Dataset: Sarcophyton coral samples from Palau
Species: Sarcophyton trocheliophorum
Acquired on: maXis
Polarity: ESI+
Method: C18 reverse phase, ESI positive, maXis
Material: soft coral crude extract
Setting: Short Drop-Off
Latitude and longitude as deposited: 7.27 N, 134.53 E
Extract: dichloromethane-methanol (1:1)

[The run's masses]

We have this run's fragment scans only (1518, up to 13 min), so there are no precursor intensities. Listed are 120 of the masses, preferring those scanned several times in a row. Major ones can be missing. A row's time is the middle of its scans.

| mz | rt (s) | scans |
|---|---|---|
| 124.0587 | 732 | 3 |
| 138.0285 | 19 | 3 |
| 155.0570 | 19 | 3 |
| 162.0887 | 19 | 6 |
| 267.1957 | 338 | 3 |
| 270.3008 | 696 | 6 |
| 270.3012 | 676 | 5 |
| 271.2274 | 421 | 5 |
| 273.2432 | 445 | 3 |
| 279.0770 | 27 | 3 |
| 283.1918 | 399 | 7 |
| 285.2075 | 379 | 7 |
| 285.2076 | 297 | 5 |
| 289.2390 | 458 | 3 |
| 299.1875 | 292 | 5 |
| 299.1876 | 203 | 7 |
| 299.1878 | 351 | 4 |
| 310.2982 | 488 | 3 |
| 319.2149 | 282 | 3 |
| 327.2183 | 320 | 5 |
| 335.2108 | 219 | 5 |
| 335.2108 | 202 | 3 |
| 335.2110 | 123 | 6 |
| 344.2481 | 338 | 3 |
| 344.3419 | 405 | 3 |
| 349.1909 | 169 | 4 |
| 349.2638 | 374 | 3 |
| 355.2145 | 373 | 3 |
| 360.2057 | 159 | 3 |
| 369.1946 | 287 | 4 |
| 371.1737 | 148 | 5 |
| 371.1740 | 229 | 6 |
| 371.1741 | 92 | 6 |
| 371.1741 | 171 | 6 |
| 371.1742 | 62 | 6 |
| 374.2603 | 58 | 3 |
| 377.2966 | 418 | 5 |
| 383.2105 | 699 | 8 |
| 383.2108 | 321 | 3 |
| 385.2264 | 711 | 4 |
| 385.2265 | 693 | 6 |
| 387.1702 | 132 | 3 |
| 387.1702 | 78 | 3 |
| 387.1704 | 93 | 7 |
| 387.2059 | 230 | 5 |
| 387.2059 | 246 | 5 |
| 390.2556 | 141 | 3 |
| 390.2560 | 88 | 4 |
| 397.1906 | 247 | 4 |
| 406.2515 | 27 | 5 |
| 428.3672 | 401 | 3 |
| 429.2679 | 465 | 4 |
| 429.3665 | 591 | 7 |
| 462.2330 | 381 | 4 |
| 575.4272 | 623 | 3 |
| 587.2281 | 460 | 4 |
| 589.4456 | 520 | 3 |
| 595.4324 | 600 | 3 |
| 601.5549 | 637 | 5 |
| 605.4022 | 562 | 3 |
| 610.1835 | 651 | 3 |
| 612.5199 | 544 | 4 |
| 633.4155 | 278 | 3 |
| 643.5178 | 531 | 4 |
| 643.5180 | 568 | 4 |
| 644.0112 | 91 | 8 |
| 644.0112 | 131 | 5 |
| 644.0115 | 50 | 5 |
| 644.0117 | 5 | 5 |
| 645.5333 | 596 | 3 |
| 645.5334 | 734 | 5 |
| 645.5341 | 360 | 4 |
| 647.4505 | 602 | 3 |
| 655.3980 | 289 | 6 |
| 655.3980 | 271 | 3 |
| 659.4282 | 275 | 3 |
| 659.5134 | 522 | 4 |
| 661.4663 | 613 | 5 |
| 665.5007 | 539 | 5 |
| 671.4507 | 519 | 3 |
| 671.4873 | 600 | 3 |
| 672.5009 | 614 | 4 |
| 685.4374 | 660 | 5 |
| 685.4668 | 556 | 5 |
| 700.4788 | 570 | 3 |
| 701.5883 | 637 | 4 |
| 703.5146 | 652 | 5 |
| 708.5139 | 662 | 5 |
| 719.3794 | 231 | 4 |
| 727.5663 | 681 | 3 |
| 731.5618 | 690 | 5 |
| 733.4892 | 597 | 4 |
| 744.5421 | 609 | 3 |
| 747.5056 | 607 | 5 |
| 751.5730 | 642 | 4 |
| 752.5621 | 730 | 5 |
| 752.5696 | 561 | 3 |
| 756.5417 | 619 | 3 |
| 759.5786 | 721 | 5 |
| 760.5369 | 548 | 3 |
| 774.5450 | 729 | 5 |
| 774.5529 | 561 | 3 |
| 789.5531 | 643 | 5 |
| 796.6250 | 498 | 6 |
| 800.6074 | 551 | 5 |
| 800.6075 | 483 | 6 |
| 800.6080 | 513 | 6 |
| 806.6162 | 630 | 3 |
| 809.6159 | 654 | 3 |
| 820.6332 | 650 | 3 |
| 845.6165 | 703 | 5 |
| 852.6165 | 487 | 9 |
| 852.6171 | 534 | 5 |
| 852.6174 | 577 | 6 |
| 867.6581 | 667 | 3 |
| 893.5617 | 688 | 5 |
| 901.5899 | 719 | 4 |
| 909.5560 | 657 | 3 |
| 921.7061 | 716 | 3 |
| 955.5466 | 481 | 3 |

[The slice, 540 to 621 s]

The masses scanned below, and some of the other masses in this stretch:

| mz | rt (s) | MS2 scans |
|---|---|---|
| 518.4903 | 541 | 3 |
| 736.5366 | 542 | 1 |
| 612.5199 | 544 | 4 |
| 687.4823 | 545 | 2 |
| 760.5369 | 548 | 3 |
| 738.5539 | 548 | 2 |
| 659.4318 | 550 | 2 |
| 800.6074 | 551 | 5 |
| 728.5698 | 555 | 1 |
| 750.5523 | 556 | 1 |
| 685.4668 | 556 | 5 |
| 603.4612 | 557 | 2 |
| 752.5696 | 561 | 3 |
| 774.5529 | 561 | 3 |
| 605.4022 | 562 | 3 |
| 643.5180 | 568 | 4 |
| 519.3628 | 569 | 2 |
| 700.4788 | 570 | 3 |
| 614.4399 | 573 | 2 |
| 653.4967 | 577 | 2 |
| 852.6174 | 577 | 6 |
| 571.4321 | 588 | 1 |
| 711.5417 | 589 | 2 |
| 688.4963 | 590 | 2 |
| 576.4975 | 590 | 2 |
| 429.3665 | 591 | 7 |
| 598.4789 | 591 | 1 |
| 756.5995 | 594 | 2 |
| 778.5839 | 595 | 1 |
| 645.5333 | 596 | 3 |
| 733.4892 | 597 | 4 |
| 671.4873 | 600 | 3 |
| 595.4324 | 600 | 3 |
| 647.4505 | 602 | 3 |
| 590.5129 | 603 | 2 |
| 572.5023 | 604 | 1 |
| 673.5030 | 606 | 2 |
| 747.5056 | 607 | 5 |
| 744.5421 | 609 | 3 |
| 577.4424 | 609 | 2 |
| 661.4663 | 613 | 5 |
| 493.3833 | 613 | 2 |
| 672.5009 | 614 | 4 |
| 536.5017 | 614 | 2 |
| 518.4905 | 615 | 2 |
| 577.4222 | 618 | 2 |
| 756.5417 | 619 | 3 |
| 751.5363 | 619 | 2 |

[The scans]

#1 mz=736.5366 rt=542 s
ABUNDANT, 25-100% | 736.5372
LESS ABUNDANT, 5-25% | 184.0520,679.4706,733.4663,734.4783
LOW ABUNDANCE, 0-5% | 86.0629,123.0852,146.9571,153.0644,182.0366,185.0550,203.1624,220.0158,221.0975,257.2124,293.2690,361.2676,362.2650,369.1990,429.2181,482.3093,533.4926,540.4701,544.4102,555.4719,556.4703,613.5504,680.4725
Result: Best ion formula, uncertain: C40H75NNaO9+. This ion alone may not settle the call.

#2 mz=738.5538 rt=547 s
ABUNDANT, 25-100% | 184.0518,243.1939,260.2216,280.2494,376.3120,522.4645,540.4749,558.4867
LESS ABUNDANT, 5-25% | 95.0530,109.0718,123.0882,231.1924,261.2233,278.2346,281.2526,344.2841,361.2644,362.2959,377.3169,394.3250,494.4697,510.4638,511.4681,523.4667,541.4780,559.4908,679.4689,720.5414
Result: Neutral losses: H2O to 720.5414. No formula scored well. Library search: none.

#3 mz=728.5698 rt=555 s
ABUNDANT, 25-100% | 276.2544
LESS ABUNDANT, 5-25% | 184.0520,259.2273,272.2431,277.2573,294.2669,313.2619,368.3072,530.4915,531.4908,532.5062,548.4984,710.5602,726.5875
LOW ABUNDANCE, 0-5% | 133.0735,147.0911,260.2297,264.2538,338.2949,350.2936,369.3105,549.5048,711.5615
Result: Best ion formula, uncertain: C41H78NO9+. A better scan would help confirm this.

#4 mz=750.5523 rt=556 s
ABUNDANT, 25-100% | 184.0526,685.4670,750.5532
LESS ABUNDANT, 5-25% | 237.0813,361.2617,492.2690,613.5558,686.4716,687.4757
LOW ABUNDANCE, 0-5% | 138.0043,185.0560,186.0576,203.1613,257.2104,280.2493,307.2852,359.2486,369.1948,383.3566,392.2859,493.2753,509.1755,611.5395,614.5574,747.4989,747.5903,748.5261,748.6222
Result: Best ion formula, uncertain: C41H77NNaO9+. This ion alone may not settle the call.

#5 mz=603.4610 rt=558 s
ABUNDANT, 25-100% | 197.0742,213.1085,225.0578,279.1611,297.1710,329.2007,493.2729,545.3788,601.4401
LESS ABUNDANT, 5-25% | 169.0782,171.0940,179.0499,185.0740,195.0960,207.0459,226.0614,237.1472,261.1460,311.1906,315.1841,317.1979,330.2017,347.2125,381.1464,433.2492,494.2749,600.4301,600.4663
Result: No formula scored well. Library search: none.

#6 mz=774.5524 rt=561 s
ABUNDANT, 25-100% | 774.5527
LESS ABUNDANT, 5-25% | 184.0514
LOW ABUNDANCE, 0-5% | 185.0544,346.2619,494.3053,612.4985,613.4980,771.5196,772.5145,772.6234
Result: Probably HexCer 37:4;O3, C43H77NO9, as [M+Na]+. A better scan would help confirm this.
Assigned peaks:
184.0514 C12H8O2+•
774.5527 precursor

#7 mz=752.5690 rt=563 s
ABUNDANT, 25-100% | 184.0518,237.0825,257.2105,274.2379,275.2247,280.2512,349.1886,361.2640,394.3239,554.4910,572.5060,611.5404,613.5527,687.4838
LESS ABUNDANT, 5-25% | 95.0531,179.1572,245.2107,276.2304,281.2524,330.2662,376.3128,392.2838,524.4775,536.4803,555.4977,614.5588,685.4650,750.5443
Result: Appears at about the same time as scan 6, and the two masses fit one molecule, C43H77NO9, as [M+Na]+ there and [M+H]+ here. So this ion is probably C43H78NO9+.

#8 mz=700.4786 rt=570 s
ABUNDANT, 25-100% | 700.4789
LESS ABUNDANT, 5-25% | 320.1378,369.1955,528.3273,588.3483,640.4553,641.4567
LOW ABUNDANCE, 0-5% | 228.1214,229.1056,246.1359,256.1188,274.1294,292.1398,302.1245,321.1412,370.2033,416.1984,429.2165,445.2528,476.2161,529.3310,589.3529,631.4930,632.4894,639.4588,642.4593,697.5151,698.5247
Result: Best ion formula, uncertain: C41H66NO8+. A better scan would help confirm this.

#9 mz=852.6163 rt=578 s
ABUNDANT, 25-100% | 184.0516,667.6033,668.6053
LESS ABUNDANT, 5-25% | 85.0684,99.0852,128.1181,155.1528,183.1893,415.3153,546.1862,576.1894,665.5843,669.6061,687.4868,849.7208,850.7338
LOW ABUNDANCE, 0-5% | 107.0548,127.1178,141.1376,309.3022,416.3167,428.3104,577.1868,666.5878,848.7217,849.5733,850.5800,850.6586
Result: Best ion formula, uncertain: C48H87NO9P+.
Assigned peaks:
416.3167 C26H42NO3+
667.6033 C45H79O3+ loss of C3H8NO6P

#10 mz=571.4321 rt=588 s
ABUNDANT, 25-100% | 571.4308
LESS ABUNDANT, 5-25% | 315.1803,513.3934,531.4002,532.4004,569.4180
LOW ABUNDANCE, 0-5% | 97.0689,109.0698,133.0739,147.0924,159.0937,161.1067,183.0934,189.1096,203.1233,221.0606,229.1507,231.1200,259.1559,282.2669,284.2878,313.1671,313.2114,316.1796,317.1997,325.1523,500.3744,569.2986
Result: Formula candidates: C31H59N2O7+ 0.10. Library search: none.

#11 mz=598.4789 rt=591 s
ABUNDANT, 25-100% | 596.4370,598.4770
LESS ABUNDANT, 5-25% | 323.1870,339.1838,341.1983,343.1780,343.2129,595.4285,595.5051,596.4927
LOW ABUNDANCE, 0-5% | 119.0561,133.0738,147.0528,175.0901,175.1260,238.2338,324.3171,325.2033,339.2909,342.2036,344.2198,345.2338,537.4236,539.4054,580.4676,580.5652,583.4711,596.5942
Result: Neutral losses: H2O to 580.4676, C3H9N to 539.4054. No formula scored well. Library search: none.

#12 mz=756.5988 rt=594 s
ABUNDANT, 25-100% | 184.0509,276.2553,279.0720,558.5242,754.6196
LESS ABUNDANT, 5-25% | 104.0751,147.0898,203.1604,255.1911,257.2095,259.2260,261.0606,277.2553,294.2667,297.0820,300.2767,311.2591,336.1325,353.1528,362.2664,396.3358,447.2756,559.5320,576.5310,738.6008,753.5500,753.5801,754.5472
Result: Best ion formula, uncertain: C43H82NO9+. A better scan would help confirm this.

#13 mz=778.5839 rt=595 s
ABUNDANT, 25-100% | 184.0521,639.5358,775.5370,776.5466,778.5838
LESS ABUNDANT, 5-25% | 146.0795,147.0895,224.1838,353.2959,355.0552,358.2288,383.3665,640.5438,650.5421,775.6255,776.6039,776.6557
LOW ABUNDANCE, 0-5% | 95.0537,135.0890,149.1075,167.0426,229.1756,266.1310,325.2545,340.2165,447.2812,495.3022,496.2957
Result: Best ion formula, uncertain: C43H81NNaO9+. This ion alone may not settle the call.
Assigned peaks:
184.0521 C12H8O2+•
383.3665 C28H47+
639.5358 C42H71O4+
778.5838 precursor

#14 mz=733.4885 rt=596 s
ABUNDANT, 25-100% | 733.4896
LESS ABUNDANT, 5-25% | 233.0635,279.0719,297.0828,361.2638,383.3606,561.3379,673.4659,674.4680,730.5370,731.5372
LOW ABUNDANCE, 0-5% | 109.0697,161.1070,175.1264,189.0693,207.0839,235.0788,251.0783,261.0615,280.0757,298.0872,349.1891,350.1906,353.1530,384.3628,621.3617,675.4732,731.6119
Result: Neutral losses: C2H4O2 to 673.4659. By mass alone: 161.1070 C10H13N2+. No formula scored well. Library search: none.

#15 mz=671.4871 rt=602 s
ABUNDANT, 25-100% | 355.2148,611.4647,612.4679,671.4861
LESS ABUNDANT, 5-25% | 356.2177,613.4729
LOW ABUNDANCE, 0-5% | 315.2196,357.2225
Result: Best ion formula, uncertain: C39H68NaO7+.

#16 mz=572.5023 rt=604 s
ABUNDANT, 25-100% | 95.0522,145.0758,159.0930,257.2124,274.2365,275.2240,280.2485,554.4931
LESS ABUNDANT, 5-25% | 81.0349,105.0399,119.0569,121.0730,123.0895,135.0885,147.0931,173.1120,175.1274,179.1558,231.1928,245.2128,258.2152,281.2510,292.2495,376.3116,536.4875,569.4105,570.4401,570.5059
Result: By mass alone: 145.0758 C9H9N2+. No formula scored well. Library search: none.

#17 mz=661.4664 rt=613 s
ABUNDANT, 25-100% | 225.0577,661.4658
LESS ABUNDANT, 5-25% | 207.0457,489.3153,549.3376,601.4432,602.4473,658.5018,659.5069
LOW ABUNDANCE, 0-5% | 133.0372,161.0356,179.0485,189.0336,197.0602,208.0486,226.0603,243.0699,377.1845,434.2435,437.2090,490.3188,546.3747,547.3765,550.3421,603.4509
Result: Best ion formula, uncertain: C37H66NaO8+.

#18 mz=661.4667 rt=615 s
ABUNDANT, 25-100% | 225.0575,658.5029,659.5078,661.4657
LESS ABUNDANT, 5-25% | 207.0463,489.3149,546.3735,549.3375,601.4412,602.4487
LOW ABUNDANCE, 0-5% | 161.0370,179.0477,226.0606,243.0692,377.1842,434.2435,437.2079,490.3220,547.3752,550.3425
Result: Best ion formula, uncertain: C37H66NaO8+. A better scan would help confirm this.

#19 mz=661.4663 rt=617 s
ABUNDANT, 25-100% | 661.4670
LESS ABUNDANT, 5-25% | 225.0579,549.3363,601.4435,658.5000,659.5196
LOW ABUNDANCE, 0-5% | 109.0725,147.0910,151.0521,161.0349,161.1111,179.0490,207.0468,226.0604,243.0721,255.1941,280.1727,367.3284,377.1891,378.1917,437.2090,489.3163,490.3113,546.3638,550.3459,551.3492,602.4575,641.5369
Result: Ion C37H66NaO8+, likely [M+Na]+ of C37H66O8; structure open.

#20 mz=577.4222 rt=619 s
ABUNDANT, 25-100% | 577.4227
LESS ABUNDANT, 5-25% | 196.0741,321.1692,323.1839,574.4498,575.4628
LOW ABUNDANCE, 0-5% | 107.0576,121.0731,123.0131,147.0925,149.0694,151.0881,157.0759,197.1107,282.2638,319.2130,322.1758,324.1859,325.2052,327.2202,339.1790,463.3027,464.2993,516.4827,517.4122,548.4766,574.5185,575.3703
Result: By mass alone: 157.0759 C10H9N2+. No formula scored well. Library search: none.

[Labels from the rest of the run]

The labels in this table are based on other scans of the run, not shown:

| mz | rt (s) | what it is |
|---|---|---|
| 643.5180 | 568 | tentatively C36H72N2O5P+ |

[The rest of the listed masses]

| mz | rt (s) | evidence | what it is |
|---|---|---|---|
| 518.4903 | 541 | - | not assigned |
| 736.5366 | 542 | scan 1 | tentatively C40H75NNaO9+ |
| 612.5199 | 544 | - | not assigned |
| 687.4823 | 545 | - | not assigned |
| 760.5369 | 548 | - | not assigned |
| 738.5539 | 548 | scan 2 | not assigned |
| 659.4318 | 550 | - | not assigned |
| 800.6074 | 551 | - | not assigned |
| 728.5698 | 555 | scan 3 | tentatively C41H78NO9+ |
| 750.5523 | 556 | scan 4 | tentatively C41H77NNaO9+ |
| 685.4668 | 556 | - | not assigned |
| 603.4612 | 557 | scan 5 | not assigned |
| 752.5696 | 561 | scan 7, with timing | probably [M+H]+ of the molecule that gives 774.5529 (likely HexCer 37:4;O3) |
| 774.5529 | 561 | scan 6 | likely HexCer 37:4;O3, C43H77NO9 [M+Na]+ |
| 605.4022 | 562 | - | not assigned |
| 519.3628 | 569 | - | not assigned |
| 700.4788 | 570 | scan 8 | tentatively C41H66NO8+ |
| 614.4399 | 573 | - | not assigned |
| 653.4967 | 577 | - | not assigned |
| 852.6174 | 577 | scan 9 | tentatively C48H87NO9P+ |
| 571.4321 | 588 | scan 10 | not assigned |
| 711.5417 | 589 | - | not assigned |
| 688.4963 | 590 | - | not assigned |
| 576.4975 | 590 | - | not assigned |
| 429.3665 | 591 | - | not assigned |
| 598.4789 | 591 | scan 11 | not assigned |
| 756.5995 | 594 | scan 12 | tentatively C43H82NO9+ |
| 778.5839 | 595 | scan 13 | tentatively C43H81NNaO9+ |
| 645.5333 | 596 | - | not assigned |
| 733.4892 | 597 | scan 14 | not assigned |
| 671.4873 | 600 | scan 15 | tentatively C39H68NaO7+ |
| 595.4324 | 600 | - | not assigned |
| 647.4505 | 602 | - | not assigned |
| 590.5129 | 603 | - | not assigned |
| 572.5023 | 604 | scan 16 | not assigned |
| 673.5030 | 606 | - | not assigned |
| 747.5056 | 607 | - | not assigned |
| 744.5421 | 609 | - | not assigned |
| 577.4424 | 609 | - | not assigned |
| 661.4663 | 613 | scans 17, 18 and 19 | probably C37H66O8 [M+Na]+ |
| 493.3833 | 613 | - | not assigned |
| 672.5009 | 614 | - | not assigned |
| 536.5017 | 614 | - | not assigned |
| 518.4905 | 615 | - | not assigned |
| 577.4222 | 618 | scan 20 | not assigned |
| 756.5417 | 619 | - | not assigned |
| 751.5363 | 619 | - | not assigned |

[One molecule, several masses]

- At 561 s, 2 masses probably come from one molecule, likely HexCer 37:4;O3 (C43H77NO9): 774.5529 [M+Na]+ and 752.5696 [M+H]+.